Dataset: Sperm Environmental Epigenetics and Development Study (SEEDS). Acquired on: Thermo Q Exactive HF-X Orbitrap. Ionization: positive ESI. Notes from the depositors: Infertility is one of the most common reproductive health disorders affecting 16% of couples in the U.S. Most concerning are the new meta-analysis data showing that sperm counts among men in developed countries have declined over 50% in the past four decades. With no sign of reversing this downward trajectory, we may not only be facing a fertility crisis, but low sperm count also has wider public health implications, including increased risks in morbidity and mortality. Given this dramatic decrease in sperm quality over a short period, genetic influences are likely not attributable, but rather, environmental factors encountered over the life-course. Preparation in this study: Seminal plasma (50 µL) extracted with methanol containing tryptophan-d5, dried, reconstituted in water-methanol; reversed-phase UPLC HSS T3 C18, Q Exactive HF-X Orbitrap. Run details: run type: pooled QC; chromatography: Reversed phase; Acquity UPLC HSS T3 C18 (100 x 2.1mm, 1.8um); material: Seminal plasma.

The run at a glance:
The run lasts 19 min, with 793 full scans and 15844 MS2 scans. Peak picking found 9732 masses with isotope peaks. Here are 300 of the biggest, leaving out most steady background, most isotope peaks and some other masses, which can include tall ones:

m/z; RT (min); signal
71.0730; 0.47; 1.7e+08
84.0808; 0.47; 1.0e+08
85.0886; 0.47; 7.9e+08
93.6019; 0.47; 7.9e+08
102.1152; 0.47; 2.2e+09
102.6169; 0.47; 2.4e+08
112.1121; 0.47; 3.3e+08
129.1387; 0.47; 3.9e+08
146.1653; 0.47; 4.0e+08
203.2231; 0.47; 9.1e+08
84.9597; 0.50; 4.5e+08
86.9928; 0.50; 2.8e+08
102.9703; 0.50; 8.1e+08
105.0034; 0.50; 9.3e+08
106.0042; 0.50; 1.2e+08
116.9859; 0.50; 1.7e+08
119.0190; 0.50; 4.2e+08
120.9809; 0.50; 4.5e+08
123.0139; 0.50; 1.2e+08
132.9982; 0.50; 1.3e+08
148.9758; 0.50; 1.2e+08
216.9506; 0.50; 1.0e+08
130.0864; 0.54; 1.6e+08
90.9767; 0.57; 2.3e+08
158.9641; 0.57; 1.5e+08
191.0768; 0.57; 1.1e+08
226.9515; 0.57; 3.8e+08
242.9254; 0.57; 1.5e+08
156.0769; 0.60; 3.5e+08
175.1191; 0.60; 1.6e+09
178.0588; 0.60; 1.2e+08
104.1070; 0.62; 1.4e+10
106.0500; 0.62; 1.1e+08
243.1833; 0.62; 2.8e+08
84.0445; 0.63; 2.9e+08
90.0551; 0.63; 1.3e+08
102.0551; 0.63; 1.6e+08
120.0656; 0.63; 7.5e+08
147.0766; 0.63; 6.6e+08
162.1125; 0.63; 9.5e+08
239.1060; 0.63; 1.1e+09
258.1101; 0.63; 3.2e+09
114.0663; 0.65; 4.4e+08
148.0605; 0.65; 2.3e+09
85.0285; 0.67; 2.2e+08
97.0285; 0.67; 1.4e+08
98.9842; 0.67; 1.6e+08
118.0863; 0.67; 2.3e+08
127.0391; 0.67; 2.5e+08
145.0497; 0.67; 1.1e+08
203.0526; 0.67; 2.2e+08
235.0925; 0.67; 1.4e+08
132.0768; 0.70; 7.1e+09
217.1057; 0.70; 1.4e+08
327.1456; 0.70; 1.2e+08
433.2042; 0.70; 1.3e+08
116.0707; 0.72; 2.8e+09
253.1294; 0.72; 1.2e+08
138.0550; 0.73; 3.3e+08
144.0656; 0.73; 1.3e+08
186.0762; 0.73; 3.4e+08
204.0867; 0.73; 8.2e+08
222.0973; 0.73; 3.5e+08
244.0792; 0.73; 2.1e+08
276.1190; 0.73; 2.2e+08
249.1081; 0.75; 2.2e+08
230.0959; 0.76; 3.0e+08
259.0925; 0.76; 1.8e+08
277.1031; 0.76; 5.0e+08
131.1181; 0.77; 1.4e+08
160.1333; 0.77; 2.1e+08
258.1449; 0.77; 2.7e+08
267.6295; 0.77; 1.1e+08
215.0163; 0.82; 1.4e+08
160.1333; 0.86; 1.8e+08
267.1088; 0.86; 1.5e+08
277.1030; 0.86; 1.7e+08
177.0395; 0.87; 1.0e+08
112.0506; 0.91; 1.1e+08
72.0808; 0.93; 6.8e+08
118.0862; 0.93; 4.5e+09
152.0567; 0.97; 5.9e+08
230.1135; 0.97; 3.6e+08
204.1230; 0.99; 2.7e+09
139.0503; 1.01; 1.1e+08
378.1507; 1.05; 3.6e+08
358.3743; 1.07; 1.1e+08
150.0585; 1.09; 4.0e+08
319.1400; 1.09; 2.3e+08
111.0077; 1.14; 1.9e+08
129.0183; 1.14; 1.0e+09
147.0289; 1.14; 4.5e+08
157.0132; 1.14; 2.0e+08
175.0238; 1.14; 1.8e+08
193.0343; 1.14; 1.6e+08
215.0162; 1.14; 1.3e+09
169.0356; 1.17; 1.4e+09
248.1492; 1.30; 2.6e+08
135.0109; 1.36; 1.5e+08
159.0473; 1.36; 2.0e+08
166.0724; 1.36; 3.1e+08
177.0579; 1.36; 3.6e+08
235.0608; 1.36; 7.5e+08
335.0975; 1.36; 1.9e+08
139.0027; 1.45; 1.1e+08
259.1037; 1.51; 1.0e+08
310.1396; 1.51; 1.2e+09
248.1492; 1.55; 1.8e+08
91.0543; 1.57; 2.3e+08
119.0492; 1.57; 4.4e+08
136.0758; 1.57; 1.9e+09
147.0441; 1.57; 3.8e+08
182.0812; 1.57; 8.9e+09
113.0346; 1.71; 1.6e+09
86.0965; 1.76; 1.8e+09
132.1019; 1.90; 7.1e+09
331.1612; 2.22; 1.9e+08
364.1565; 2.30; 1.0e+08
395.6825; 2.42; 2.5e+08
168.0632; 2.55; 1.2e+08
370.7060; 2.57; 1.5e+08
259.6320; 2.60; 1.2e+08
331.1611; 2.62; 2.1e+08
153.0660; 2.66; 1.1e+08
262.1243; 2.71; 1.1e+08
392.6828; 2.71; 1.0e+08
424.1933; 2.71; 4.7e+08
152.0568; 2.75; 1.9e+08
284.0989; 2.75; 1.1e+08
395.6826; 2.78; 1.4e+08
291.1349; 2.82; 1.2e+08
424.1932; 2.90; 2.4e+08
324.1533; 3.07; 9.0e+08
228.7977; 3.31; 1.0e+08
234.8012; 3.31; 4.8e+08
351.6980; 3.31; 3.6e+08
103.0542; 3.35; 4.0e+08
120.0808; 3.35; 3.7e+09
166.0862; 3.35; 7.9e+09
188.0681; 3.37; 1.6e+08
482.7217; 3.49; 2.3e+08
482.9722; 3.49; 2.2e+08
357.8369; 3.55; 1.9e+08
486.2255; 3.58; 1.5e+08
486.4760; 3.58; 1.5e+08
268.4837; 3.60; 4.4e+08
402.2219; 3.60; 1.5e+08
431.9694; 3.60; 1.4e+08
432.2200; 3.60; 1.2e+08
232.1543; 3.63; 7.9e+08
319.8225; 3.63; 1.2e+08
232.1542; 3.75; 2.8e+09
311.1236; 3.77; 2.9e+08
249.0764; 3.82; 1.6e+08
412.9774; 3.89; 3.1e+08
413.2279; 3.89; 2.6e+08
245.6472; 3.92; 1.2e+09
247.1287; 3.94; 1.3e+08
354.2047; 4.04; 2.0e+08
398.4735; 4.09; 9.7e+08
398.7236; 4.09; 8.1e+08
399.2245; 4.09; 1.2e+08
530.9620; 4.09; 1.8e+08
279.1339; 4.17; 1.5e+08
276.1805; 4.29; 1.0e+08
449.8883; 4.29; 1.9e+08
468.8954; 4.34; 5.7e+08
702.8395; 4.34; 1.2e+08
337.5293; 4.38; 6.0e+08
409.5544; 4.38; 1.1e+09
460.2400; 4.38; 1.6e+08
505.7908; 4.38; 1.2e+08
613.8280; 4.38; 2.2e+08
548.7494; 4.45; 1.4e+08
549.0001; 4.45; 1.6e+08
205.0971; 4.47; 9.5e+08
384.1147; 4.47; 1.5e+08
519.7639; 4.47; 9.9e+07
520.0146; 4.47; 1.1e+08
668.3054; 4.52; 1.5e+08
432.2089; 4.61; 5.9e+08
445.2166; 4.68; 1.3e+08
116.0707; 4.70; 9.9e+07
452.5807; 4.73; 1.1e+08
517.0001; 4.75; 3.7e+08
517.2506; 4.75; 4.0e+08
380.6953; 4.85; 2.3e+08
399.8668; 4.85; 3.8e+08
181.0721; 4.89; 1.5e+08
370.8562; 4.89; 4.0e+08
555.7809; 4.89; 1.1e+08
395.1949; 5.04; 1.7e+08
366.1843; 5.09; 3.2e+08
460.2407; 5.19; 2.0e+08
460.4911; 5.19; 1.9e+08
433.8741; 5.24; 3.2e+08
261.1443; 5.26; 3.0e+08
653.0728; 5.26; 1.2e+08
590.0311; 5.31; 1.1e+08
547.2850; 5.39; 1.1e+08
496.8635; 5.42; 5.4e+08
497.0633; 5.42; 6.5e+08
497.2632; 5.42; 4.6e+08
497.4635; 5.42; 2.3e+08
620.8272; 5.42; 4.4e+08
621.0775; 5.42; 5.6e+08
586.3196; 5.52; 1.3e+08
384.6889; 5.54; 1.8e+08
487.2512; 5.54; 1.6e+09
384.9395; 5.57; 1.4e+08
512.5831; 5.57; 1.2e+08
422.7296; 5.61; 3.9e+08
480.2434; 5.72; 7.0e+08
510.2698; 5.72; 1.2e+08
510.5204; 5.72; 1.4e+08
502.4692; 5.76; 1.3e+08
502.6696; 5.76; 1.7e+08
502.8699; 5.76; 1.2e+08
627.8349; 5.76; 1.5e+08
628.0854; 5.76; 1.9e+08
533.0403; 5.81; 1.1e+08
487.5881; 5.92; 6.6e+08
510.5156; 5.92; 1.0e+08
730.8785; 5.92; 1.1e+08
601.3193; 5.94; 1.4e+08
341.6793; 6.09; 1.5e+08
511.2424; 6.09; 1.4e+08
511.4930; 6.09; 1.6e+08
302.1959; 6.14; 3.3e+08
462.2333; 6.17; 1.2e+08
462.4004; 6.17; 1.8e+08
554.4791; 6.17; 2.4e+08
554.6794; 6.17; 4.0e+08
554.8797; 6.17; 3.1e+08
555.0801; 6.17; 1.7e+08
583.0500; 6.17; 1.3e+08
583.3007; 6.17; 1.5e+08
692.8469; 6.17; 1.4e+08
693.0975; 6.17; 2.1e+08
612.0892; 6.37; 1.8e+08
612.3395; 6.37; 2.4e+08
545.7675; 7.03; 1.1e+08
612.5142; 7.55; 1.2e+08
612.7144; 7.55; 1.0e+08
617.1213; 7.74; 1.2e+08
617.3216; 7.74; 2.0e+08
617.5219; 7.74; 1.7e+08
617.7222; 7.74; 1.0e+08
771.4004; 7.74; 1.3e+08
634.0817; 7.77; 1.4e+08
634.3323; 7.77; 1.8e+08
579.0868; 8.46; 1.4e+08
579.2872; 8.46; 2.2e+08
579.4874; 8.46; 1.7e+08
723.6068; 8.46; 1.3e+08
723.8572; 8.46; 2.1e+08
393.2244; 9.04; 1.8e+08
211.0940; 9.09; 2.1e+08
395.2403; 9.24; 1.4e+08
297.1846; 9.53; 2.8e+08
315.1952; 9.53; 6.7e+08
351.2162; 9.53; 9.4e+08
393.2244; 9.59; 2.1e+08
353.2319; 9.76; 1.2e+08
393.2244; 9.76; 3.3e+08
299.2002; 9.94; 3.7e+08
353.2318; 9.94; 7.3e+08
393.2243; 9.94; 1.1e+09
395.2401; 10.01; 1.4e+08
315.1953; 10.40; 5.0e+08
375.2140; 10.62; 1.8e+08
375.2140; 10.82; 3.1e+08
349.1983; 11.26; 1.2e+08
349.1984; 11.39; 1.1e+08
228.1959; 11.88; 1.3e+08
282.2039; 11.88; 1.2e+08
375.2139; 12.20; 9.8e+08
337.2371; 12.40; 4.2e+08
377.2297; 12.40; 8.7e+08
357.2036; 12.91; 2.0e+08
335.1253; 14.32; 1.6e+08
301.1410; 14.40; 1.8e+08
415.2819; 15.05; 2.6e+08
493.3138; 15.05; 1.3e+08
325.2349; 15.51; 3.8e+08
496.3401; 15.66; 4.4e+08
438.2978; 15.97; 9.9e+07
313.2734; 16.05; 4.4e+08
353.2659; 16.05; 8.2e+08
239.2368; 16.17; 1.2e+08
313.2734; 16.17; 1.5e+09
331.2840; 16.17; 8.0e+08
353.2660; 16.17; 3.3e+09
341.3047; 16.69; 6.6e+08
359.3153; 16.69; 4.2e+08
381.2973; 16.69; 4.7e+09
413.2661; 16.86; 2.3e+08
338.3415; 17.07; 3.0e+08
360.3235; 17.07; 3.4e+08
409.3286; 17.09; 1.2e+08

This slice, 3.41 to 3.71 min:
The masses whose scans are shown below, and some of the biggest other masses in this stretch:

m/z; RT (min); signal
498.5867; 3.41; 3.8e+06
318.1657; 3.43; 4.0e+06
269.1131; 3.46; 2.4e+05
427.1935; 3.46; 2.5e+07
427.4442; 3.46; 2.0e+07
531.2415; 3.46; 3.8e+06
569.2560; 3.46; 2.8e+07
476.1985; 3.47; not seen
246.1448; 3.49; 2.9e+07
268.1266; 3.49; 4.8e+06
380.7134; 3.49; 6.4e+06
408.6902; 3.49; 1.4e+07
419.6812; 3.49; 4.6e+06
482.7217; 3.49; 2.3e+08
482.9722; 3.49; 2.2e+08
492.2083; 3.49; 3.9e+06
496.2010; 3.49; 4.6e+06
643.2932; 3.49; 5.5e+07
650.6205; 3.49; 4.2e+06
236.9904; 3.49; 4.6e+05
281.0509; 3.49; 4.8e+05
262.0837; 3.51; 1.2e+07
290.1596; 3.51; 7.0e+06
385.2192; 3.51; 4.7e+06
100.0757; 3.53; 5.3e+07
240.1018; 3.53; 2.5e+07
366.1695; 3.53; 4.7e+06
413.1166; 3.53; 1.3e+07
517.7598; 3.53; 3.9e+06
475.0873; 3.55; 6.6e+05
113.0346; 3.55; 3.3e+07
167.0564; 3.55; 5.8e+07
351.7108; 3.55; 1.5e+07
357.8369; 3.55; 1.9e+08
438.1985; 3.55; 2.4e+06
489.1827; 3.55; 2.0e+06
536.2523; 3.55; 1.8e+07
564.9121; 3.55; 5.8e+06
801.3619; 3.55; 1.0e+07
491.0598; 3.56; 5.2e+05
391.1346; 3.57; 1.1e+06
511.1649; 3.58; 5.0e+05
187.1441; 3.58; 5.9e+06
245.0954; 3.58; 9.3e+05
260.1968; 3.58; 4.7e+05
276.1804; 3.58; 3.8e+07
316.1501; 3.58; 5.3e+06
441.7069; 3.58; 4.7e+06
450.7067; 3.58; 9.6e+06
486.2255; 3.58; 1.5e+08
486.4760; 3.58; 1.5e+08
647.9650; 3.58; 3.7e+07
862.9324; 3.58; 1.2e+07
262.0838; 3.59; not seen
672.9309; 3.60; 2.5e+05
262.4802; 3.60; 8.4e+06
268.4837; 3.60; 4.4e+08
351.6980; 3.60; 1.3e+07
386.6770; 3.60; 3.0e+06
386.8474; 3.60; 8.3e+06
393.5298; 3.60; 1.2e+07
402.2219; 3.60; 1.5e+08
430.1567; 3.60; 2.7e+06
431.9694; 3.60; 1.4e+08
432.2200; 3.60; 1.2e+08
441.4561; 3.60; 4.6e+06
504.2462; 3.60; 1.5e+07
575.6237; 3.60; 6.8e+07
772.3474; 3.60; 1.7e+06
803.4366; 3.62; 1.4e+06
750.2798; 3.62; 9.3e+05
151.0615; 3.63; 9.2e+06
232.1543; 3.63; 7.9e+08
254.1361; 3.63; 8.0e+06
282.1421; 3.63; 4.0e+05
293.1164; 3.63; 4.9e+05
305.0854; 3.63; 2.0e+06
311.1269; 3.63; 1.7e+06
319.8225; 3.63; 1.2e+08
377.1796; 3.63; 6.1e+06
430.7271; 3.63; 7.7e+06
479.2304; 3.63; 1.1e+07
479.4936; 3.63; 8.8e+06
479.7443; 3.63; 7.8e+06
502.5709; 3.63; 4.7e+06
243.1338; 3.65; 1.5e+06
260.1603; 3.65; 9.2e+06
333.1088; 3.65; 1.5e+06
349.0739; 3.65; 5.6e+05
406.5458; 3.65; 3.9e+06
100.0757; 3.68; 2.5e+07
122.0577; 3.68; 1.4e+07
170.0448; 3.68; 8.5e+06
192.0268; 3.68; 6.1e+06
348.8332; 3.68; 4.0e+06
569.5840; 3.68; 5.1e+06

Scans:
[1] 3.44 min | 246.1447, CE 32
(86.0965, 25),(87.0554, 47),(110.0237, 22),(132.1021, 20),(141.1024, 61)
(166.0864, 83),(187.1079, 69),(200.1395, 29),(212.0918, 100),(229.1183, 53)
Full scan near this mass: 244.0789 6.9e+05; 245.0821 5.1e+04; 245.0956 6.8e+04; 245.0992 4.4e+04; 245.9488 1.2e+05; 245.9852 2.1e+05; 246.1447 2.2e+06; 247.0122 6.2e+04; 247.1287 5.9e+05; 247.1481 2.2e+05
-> Likely formula C10H19N3O4 ([M+H]+, ion C10H20N3O4+).
Annotated peaks:
86.0965: C5H12N+
87.0554: C3H7N2O+
110.0237: C5H4NO2+
132.1021: C6H14NO2+
141.1024: C7H13N2O+
166.0864: C9H12NO2+
187.1079: C8H15N2O3+ (loss of C2H5NO)
200.1395: C9H18N3O2+ (loss of CH2O2)
229.1183: C10H17N2O4+ (loss of NH3)
Candidates for C10H19N3O4 [M+H]+, with the chance of each:
Asparaginyl-Isoleucine, CCC(C)C(NC(=O)C(N)CC(N)=O)C(=O)O (18%)
Asn-Leu, CC(C)CC(NC(=O)C(N)CC(N)=O)C(=O)O (4%)
other (78%)

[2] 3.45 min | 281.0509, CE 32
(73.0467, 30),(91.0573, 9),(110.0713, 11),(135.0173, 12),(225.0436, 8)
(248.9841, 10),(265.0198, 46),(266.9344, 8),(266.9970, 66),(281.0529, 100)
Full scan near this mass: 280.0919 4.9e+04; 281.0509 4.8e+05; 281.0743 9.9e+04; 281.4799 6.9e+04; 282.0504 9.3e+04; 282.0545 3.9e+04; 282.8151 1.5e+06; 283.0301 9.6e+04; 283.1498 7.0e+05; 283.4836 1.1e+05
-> Reads as siloxane background ion.

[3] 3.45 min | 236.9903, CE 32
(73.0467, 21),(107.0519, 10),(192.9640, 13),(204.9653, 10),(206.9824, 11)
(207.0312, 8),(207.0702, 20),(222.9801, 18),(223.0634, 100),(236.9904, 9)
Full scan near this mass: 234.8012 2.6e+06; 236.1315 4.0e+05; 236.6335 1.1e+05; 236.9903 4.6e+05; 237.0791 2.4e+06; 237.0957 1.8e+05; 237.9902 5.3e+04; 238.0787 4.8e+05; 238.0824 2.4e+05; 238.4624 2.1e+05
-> Reads as siloxane background ion. The spectrum may be mixed.

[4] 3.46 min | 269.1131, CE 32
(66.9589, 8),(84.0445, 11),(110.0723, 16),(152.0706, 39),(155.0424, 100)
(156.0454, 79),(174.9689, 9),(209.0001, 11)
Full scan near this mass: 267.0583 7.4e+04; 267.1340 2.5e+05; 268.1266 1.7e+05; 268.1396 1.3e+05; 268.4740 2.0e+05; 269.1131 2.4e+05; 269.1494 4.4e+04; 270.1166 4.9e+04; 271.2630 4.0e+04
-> Tentative composition C12H17N2O5+. Another ion of the same compound would help confirm this. The spectrum may be mixed.
Annotated peaks:
84.0445: C4H6NO+
152.0706: C8H10NO2+
156.0454: C10H6NO+

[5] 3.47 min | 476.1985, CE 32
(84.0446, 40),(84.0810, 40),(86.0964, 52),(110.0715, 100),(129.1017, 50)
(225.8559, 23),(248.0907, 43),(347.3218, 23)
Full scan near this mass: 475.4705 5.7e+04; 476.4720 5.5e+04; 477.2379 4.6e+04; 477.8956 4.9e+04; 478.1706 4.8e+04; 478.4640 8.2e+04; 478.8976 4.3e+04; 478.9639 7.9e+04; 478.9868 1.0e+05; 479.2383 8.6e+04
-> Low-mass fragments fit 110.0715 C5H8N3+, 86.0964 C5H12N+, 84.0810 C5H10N+, 84.0446 C4H6NO+. Commonly read as 110.0715 (histidine immonium), 86.0964 (leucine or isoleucine immonium), 84.0810 (lysine or pipecolate immonium), though other structures fit.

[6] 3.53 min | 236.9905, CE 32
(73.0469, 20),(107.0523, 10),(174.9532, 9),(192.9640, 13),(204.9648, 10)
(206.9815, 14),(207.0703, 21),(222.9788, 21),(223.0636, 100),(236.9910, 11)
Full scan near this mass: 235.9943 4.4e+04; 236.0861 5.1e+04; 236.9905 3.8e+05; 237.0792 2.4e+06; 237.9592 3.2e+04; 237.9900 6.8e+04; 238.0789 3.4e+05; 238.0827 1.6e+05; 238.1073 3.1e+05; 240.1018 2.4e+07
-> Reads as siloxane background ion. The spectrum may be mixed.

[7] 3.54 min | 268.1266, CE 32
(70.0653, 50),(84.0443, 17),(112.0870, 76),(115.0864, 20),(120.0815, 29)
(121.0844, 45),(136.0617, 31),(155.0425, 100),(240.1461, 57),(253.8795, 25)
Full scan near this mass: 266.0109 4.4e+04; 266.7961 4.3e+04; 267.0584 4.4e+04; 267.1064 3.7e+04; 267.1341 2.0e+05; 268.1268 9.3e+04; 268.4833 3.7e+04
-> Comes out with scan 1, and the two masses fit one molecule, C10H19N3O4, as [M+H]+ there and [M+Na]+ here. Without that clue: Low-mass fragments fit 136.0617 C5H6N5+, 115.0864 C5H11N2O+, 112.0870 C5H10N3+, 84.0443 C4H6NO+, 70.0653 C4H8N+. Commonly read as 136.0617 (protonated adenine), 84.0443 (glutamate or glutamine fragment), 70.0653 (proline immonium), though other structures fit.

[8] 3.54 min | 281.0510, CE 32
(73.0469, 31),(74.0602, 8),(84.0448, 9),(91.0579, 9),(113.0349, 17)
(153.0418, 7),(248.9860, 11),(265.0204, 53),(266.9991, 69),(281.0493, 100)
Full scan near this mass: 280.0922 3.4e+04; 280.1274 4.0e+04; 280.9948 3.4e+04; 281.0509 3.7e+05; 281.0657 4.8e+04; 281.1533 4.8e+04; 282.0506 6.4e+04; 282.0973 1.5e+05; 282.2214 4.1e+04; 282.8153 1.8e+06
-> Reads as siloxane background ion.

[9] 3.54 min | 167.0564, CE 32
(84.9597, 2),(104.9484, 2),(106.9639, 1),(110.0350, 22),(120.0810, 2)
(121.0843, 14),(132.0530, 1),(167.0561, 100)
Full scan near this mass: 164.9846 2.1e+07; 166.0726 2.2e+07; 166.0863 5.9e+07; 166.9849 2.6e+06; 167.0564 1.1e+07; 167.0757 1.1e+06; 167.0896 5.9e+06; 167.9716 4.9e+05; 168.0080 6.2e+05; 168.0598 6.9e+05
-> Likely 1-Methylxanthine, Cn1c(=O)[nH]c2nc[nH]c2c1=O (C6H6N4O2, [M+H]+). The spectrum may be mixed.
Annotated peaks:
110.0350: C4H4N3O+ (loss of C2H3NO)
167.0561: C6H7N4O2+ precursor
Candidates for C6H6N4O2 [M+H]+, with the chance of each:
1-Methylxanthine, Cn1c(=O)[nH]c2nc[nH]c2c1=O (87%)
other (13%)

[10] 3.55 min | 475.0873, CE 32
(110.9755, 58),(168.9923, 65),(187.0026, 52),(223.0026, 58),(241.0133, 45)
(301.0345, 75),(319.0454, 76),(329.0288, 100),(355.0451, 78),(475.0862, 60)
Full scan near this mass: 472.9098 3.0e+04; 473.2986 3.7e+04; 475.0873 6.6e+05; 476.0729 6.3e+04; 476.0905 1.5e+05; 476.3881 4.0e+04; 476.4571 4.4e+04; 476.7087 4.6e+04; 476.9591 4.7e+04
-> Neutral losses: C6H10O4 to 329.0288.

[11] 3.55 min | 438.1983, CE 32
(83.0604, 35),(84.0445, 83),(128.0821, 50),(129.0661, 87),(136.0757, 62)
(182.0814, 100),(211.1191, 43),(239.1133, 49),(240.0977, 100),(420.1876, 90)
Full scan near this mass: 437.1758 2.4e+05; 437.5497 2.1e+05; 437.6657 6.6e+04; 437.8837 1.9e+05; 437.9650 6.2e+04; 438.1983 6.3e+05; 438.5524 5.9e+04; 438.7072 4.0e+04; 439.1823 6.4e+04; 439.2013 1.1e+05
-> Tentatively NC(=O)CCC(N)C(=O)NC(CCC(N)=O)C(=O)NC(Cc1ccc(O)cc1)C(=O)O or a related isomer (C19H27N5O7, [M+H]+). The spectrum may be mixed.
Annotated peaks:
83.0604: C4H7N2+
84.0445: C4H6NO+
128.0821: C5H10N3O+
129.0661: C5H9N2O2+
136.0757: C8H10NO+
182.0814: C9H12NO3+
211.1191: C9H15N4O2+
240.0977: C10H14N3O4+
420.1876: C19H26N5O6+ (loss of H2O)

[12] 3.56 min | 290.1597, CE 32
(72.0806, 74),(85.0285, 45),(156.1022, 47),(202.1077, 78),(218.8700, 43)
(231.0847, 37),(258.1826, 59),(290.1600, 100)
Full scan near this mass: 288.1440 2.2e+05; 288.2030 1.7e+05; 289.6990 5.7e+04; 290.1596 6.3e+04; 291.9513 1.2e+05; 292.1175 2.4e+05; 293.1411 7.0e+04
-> Tentative composition C13H24NO6+.
Annotated peaks:
72.0806: C4H10N+
85.0285: C4H5O2+
156.1022: C8H14NO2+
202.1077: C9H16NO4+ (loss of C4H8O2)
290.1600: C13H24NO6+ precursor
Candidates for C13H23NO6 [M+H]+, with the chance of each:
CC(C)OC(=O)C(C)(O)CC(=O)NC(C(=O)O)C(C)C (20%)
other (80%)

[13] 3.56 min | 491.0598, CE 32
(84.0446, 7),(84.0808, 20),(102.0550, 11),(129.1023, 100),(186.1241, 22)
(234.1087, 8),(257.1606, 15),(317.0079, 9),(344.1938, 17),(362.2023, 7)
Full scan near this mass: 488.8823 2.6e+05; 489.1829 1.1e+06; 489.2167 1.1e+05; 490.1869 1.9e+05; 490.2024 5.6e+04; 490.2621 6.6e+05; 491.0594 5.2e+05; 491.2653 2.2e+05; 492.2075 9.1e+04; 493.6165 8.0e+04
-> Low-mass fragments fit 129.1023 C6H13N2O+, 102.0550 C4H8NO2+, 84.0808 C5H10N+, 84.0446 C4H6NO+. Commonly read as 84.0808 (lysine or pipecolate immonium), though other structures fit.

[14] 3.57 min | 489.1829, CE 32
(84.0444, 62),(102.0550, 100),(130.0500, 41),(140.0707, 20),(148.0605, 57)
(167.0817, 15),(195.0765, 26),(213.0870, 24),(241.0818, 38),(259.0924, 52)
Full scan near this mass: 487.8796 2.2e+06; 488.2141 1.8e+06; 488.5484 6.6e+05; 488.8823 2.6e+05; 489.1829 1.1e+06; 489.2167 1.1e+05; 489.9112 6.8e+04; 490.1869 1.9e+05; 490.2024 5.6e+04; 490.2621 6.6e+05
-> Likely formula C19H28N4O11 ([M+H]+, ion C19H29N4O11+).
Annotated peaks:
84.0444: C4H6NO+
102.0550: C4H8NO2+
130.0500: C5H8NO3+
140.0707: C7H10NO2+
148.0605: C5H10NO4+
167.0817: C8H11N2O2+
195.0765: C9H11N2O3+
213.0870: C9H13N2O4+
241.0818: C10H13N2O5+
259.0924: C10H15N2O6+
Candidates, with the chance of each:
CC(O)C(NC(=O)C1CCC(=O)N1)C(=O)NC(CCC(=O)O)C(=O)NC(CCC(=O)O)C(=O)O as [M+H]+ (in silico) (8%)
CC(O)C(NC(=O)C(N)CCC(=O)O)C(=O)NC(CCC(=O)O)C(=O)NC(CCC(=O)O)C(=O)O as [M+H-H2O]+ (in silico) (4%)
other (88%)

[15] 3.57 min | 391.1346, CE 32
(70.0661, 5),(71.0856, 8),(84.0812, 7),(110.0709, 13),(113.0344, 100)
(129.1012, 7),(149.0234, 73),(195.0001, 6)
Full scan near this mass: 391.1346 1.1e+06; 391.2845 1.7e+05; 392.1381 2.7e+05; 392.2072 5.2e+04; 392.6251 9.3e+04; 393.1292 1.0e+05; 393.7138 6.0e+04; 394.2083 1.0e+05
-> Likely formula C15H22N2O10 ([M+H]+, ion C15H23N2O10+). This scan alone may not settle the call.
Annotated peaks:
70.0661: C4H8N+
71.0856: C5H11+
84.0812: C5H10N+
113.0344: C4H5N2O2+
149.0234: C8H5O3+

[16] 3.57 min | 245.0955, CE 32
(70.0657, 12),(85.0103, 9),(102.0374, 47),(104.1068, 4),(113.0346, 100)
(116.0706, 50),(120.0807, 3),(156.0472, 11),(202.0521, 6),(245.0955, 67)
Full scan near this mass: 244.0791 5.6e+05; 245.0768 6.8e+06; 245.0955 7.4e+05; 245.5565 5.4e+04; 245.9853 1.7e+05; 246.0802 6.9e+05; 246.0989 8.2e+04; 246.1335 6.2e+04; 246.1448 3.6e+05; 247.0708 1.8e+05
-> Tentative composition C10H17N2O3S+. The spectrum may be mixed.
Annotated peaks:
70.0657: C4H8N+
85.0103: C4H5S+
102.0374: C4H8NS+
113.0346: C4H5N2O2+
116.0706: C5H10NO2+
156.0472: C7H10NOS+ (loss of C3H7NO2)
245.0955: C10H17N2O3S+ precursor

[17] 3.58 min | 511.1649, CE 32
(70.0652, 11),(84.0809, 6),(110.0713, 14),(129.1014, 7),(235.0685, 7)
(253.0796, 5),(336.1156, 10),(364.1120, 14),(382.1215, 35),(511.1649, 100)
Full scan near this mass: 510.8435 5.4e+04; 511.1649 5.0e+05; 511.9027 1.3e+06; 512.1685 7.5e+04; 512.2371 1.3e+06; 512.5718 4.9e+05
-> Likely formula C19H28N4O11 ([M+Na]+, ion C19H28N4NaO11+). Another ion of the same compound would help confirm this. The spectrum may be mixed.
Annotated peaks:
70.0652: C4H8N+
84.0809: C5H10N+
110.0713: C5H8N3+
129.1014: C6H13N2O+
253.0796: C9H14N2NaO5+
336.1156: C13H19N3NaO6+
364.1120: C14H19N3NaO7+
382.1215: C14H21N3NaO8+
511.1649: C19H28N4NaO11+ precursor

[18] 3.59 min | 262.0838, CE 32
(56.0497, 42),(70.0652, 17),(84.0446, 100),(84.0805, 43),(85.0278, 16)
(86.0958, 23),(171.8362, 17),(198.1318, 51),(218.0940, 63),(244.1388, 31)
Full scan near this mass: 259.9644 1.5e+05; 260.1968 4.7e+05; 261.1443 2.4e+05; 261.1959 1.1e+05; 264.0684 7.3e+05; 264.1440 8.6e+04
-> Neutral losses: CO2 to 218.0940. Low-mass fragments fit 84.0805 C5H10N+, 84.0446 C4H6NO+, 70.0652 C4H8N+, 56.0497 C3H6N+. Commonly read as 84.0805 (lysine or pipecolate immonium), 84.0446 (glutamate or glutamine fragment), 70.0652 (proline immonium), though other structures fit.

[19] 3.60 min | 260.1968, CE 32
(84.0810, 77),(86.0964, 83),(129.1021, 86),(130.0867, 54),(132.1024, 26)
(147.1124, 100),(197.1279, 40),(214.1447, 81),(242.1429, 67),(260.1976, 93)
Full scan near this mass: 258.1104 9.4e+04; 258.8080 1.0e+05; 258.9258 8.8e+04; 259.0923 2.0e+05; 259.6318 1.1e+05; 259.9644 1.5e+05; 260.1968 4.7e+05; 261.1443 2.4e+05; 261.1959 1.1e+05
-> Tentatively H-Lys-Leu-OH, CC(C)CC(NC(=O)C(N)CCCCN)C(=O)O or a related isomer (C12H25N3O3, [M+H]+).
Annotated peaks:
84.0810: C5H10N+
86.0964: C5H12N+
129.1021: C6H13N2O+
130.0867: C6H12NO2+
132.1024: C6H14NO2+
147.1124: C6H15N2O2+
197.1279: C10H17N2O2+
214.1447: C11H20NO3+ (loss of CH6N2)
260.1976: C12H26N3O3+ precursor

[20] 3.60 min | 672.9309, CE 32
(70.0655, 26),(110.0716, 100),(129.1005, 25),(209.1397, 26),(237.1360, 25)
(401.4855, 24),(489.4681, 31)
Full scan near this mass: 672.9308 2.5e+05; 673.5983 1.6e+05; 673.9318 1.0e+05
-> Low-mass fragments fit 110.0716 C5H8N3+, 70.0655 C4H8N+. Commonly read as 110.0716 (histidine immonium), 70.0655 (proline immonium), though other structures fit.

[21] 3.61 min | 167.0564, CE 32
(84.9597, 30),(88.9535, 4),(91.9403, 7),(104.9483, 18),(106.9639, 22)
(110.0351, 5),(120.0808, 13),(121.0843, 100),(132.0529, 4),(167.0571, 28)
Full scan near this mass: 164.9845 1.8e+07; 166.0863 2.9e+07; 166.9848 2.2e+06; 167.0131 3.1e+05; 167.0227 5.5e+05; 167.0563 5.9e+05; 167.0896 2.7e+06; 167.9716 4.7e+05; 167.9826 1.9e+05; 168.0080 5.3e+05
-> The ion is C6H7N4O2+. This scan alone may not settle the call. Some main peaks are unassigned, so the spectrum may be mixed. The spectrum may be mixed.

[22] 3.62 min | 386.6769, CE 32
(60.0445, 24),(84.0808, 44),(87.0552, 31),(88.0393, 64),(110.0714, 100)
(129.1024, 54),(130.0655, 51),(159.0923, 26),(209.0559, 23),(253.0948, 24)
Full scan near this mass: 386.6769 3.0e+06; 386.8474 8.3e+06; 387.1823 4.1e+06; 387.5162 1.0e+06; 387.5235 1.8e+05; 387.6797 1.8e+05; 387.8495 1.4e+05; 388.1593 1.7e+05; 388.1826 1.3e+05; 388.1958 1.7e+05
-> Low-mass fragments fit 159.0923 C10H11N2+, 130.0655 C9H8N+, 129.1024 C6H13N2O+, 110.0714 C5H8N3+, 88.0393 C3H6NO2+, 87.0552 C3H7N2O+, 84.0808 C5H10N+, 60.0445 C2H6NO+. Commonly read as 159.0923 (tryptophan immonium), 130.0655 (indole methylene), 110.0714 (histidine immonium), though other structures fit. The spectrum may be mixed.

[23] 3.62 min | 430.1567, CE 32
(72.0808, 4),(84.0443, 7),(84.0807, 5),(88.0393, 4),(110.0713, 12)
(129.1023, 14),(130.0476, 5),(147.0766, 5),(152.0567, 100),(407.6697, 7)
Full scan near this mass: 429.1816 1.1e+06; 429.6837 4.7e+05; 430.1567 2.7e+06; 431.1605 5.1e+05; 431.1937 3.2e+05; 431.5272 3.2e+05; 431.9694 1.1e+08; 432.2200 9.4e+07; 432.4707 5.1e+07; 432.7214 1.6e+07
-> Likely formula C16H23N5O9 ([M+H]+, ion C16H24N5O9+). This scan alone may not settle the call.
Annotated peaks:
72.0808: C4H10N+
84.0443: C4H6NO+
84.0807: C5H10N+
88.0393: C3H6NO2+
110.0713: C5H8N3+
129.1023: C6H13N2O+
147.0766: C5H11N2O3+
152.0567: C5H6N5O+

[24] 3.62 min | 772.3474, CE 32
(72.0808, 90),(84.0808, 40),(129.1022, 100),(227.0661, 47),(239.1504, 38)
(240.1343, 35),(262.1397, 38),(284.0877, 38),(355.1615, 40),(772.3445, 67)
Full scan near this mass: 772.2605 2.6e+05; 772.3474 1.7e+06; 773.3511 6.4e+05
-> Likely formula C31H49N9O14 ([M+H]+, ion C31H50N9O14+).
Annotated peaks:
72.0808: C4H10N+
84.0808: C5H10N+
129.1022: C6H13N2O+
227.0661: C9H11N2O5+
239.1504: C11H19N4O2+
240.1343: C11H18N3O3+
262.1397: C10H20N3O5+
284.0877: C11H14N3O6+
772.3445: C31H50N9O14+ precursor
Candidates for C31H49N9O14 [M+H]+, with the chance of each:
CC(C)C(NC(=O)CNC(=O)C(CC(=O)O)NC(=O)C1CCC(=O)N1)C(=O)NC(CCC(N)=O)C(=O)NC(CCCCN)C(=O)NC(CC(=O)O)C(=O)O (in silico) (15%)
other (85%)

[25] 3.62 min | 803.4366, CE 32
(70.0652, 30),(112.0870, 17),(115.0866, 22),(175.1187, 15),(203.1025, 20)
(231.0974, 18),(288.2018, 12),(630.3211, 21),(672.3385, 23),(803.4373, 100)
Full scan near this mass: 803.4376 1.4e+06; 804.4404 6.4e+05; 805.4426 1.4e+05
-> Low-mass fragments fit 115.0866 C5H11N2O+, 112.0870 C5H10N3+, 70.0652 C4H8N+. Commonly read as 70.0652 (proline immonium), though other structures fit.

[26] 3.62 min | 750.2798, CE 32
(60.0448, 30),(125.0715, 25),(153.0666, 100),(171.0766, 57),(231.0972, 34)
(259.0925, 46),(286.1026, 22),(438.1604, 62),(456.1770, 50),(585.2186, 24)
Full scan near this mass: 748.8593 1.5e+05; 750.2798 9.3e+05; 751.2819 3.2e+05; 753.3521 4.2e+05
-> Low-mass fragments fit 171.0766 C7H11N2O3+, 153.0666 C7H9N2O2+, 125.0715 C6H9N2O+, 60.0448 C2H6NO+.

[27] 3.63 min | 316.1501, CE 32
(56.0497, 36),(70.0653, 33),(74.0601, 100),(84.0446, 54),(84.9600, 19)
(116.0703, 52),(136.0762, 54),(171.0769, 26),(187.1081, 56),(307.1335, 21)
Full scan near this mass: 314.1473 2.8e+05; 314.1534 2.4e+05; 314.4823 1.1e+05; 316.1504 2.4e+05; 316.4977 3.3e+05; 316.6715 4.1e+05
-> Tentative composition C13H22N3O6+. The spectrum may be mixed.
Annotated peaks:
56.0497: C3H6N+
70.0653: C4H8N+
74.0601: C3H8NO+
84.0446: C4H6NO+
116.0703: C5H10NO2+
136.0762: C8H10NO+
171.0769: C7H11N2O3+
187.1081: C8H15N2O3+

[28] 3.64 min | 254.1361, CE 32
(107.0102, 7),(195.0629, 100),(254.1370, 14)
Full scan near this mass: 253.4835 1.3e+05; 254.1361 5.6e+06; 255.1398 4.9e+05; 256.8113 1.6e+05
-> Likely formula C11H21NO4 ([M+Na]+, ion C11H21NNaO4+).
Annotated peaks:
107.0102: C4H4NaO2+
195.0629: C8H12NaO4+ (loss of C3H9N)
254.1370: C11H21NNaO4+ precursor

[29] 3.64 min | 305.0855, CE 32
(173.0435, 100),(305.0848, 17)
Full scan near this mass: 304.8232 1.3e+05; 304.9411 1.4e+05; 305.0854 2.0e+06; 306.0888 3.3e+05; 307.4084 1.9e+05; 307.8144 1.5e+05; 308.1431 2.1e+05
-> Likely formula C11H14N4O5 ([M+Na]+, ion C11H14N4NaO5+). This scan alone may not settle the call.
Annotated peaks:
173.0435: C6H6N4NaO+
305.0848: C11H14N4NaO5+ precursor

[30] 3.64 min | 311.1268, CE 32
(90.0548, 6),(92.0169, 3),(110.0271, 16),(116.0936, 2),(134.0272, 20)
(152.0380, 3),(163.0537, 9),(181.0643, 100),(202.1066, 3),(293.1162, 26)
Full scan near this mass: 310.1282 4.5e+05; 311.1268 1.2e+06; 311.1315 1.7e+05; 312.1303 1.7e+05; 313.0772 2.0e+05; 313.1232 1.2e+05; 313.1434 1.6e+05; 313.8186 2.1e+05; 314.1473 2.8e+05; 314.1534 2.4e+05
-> Likely formula C11H22N2O6S ([M+H]+, ion C11H23N2O6S+). Class: Carboxylic acids and derivatives.
Annotated peaks:
90.0548: C3H8NO2+
110.0271: C2H8NO2S+
134.0272: C4H8NO2S+
163.0537: C5H11N2O2S+
181.0643: C5H13N2O3S+
293.1162: C11H21N2O5S+ (loss of H2O)
Candidates for C11H22N2O6S [M+H]+, with the chance of each:
CC(C)(CO)C(O)C(=O)NCCC(=O)NCCS(=O)O (in silico) (20%)
other (80%)

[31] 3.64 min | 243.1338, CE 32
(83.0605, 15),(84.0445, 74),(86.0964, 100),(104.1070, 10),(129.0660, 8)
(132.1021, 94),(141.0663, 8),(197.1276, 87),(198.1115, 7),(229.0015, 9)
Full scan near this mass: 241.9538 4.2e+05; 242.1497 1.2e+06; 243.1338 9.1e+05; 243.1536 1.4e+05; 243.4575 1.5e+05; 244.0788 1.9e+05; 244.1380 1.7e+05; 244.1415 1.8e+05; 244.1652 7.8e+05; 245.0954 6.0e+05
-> Likely formula C11H18N2O4 ([M+H]+, ion C11H19N2O4+). Class: Carboxylic acids and derivatives.
Annotated peaks:
83.0605: C4H7N2+
84.0445: C4H6NO+
86.0964: C5H12N+
104.1070: C5H14NO+
129.0660: C5H9N2O2+
132.1021: C6H14NO2+
141.0663: C6H9N2O2+
Candidates for C11H18N2O4 [M+H]+, with the chance of each:
3-(5-butan-2-yl-3,6-dioxopiperazin-2-yl)propanoic acid, CCC(C)C1NC(=O)C(CCC(=O)O)NC1=O (4%)
PyroglutamylIsoleucine, CCC(C)C(NC(=O)C1CCC(=O)N1)C(=O)O (4%)
Pyroglutamylleucine, CC(C)CC(NC(=O)C1CCC(=O)N1)C(=O)O (4%)
other (88%)

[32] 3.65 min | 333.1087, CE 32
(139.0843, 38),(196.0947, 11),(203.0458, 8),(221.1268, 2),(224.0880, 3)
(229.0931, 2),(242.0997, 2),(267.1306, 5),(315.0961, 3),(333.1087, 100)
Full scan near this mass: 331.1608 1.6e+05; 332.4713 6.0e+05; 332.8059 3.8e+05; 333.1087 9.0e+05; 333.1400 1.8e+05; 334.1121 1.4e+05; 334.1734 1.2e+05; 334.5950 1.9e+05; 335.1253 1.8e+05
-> Elutes with scan 30, and together they fit one molecule, C11H22N2O6S, as [M+H]+ there and [M+Na]+ here. The ion is then C11H22N2NaO6S+.
Annotated peaks:
139.0843: C5H12N2NaO+
196.0947: C8H15NNaO3+
203.0458: C5H12N2NaO3S+
221.1268: C10H18N2NaO2+
242.0997: C9H17NNaO5+ (loss of C2H5NOS)
333.1087: C11H22N2NaO6S+ precursor
Candidates for C11H22N2O6S [M+Na]+, with the chance of each:
CC(C)(CO)C(O)C(=O)NCCC(=O)NCCS(=O)O (in silico) (22%)
other (78%)

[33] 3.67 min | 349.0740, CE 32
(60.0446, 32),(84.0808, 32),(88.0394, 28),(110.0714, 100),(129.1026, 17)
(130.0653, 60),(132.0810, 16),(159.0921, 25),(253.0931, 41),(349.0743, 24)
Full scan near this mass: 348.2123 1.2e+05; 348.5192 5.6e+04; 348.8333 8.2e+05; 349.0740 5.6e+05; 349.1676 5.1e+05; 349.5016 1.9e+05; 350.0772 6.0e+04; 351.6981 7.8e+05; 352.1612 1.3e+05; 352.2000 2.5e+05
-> Low-mass fragments fit 132.0810 C9H10N+, 130.0653 C9H8N+, 129.1026 C6H13N2O+, 110.0714 C5H8N3+, 88.0394 C3H6NO2+, 84.0808 C5H10N+, 60.0446 C2H6NO+. Commonly read as 130.0653 (indole methylene), 110.0714 (histidine immonium), 84.0808 (lysine or pipecolate immonium), though other structures fit. The spectrum may be mixed.

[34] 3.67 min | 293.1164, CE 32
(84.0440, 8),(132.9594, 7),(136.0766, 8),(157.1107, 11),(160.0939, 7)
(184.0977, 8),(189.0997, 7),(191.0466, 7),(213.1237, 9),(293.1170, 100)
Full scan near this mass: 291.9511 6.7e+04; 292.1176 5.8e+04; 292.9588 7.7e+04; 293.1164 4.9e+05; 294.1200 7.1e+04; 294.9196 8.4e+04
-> Comes out with scan 30, whose fragments include this mass, so it may be a piece broken off in the ion source. Going by this scan only: The ion is C11H21N2O5S+. Another ion of the same compound would help confirm this.
Annotated peaks:
84.0440: C4H6NO+
132.9594: C3HO4S+
136.0766: C8H10NO+
184.0977: C9H14NO3+
213.1237: C10H17N2O3+ (loss of CH4O2S)
293.1170: C11H21N2O5S+ precursor

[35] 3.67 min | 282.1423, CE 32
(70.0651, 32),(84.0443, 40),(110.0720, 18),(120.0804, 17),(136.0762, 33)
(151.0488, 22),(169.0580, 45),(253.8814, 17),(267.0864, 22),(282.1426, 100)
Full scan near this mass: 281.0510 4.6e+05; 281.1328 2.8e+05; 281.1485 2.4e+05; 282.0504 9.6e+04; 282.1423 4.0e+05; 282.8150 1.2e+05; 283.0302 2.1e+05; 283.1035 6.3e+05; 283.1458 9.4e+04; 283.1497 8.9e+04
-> Likely formula C11H21N3O4 ([M+Na]+, ion C11H21N3NaO4+). Class: Carboxylic acids and derivatives. Another ion of the same compound would help confirm this.
Annotated peaks:
70.0651: C4H8N+
84.0443: C4H6NO+
110.0720: C5H8N3+
120.0804: C8H10N+
136.0762: C8H10NO+
151.0488: C5H8N2NaO2+
169.0580: C5H10N2NaO3+
282.1426: C11H21N3NaO4+ precursor

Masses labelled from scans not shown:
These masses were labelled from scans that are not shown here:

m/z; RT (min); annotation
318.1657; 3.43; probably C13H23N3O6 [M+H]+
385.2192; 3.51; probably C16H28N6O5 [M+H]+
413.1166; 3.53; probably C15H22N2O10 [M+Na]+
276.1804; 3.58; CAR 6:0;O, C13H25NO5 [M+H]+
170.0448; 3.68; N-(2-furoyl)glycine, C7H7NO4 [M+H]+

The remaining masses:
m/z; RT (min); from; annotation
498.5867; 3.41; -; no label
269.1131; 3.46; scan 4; tentatively C12H17N2O5+ (the spectrum may be mixed)
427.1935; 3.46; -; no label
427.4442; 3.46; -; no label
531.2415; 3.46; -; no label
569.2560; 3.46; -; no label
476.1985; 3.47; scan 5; no label
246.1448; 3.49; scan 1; probably C10H19N3O4 [M+H]+
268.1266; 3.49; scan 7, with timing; probably [M+Na]+ of the molecule that gives 246.1448 (C10H19N3O4)
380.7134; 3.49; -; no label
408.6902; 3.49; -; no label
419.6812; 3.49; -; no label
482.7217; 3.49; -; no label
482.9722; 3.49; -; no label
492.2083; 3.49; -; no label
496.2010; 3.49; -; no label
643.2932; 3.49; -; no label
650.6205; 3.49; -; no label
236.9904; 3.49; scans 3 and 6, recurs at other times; probably a siloxane background ion (perhaps background, or a peak's tail)
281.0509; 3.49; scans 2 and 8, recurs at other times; probably a siloxane background ion (perhaps background, or a peak's tail)
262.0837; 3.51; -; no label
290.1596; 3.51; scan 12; tentatively C13H24NO6+
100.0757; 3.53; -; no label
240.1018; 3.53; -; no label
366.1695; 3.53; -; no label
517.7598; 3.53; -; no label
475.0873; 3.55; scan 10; no label
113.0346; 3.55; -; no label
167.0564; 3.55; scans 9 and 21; likely 1-Methylxanthine, C6H6N4O2 [M+H]+ (the spectrum may be mixed)
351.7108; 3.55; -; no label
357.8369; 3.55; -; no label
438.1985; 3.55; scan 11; tentatively NC(=O)CCC(N)C(=O)NC(CCC(N)=O)C(=O)NC(Cc1ccc(O)cc1)C(=O)O or an isomer, C19H27N5O7 [M+H]+ (the spectrum may be mixed)
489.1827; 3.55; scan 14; probably C19H28N4O11 [M+H]+
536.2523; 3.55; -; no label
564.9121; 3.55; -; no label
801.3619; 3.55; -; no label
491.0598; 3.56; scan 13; no label
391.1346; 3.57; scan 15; probably C15H22N2O10 [M+H]+
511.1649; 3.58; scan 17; probably C19H28N4O11 [M+Na]+ (the spectrum may be mixed)
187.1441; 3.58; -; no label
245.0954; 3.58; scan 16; tentatively C10H17N2O3S+ (the spectrum may be mixed)
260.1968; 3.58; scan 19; tentatively H-Lys-Leu-OH or an isomer, C12H25N3O3 [M+H]+
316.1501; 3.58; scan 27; tentatively C13H22N3O6+ (the spectrum may be mixed)
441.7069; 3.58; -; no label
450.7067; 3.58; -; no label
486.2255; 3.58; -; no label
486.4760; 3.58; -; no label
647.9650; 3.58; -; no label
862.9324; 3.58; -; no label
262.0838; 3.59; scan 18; no label
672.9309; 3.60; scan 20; no label
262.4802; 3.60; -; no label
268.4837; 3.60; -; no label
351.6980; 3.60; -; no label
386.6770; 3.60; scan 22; no label
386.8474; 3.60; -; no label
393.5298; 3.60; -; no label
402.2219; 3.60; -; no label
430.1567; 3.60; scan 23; probably C16H23N5O9 [M+H]+
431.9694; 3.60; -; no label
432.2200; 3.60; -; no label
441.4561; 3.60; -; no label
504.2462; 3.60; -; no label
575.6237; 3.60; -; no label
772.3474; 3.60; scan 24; probably C31H49N9O14 [M+H]+
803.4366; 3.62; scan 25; no label
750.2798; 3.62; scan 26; no label
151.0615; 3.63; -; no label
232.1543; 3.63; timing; probably [M+H]+ of the molecule that gives 254.1361 (C11H21NO4)
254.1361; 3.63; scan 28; probably C11H21NO4 [M+Na]+
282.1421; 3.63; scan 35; probably C11H21N3O4 [M+Na]+
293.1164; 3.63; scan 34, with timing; C11H21N2O5S+, probably an in-source fragment of the molecule that gives 311.1269 (C11H22N2O6S)
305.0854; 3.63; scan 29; probably C11H14N4O5 [M+Na]+
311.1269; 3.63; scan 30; probably C11H22N2O6S [M+H]+
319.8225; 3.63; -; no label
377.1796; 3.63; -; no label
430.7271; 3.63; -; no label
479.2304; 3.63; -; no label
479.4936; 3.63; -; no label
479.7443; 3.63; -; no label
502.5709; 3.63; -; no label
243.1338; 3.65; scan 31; probably C11H18N2O4 [M+H]+
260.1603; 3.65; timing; probably [M+NH4]+ of the molecule that gives 243.1338 (C11H18N2O4)
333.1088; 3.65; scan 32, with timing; probably [M+Na]+ of the molecule that gives 311.1269 (C11H22N2O6S)
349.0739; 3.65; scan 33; no label
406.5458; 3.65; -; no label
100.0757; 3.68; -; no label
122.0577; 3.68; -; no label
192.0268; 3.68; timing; probably [M+Na]+ of the molecule that gives 170.0448 (N-(2-furoyl)glycine)
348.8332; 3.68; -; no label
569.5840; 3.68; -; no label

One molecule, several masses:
- At 3.49 min, 2 masses probably come from one molecule, C10H19N3O4: 246.1448 [M+H]+ and 268.1266 [M+Na]+.
- At 3.63 min, 2 masses probably come from one molecule, C11H21NO4: 254.1361 [M+Na]+ and 232.1543 [M+H]+.
- At 3.63 min, 3 masses probably come from one molecule, C11H22N2O6S: 311.1269 [M+H]+, 333.1088 [M+Na]+ and 293.1164 fragment.
- At 3.65 min, 2 masses probably come from one molecule, C11H18N2O4: 243.1338 [M+H]+ and 260.1603 [M+NH4]+.
- At 3.68 min, 2 masses probably come from one molecule, N-(2-furoyl)glycine (C7H7NO4): 170.0448 [M+H]+ and 192.0268 [M+Na]+.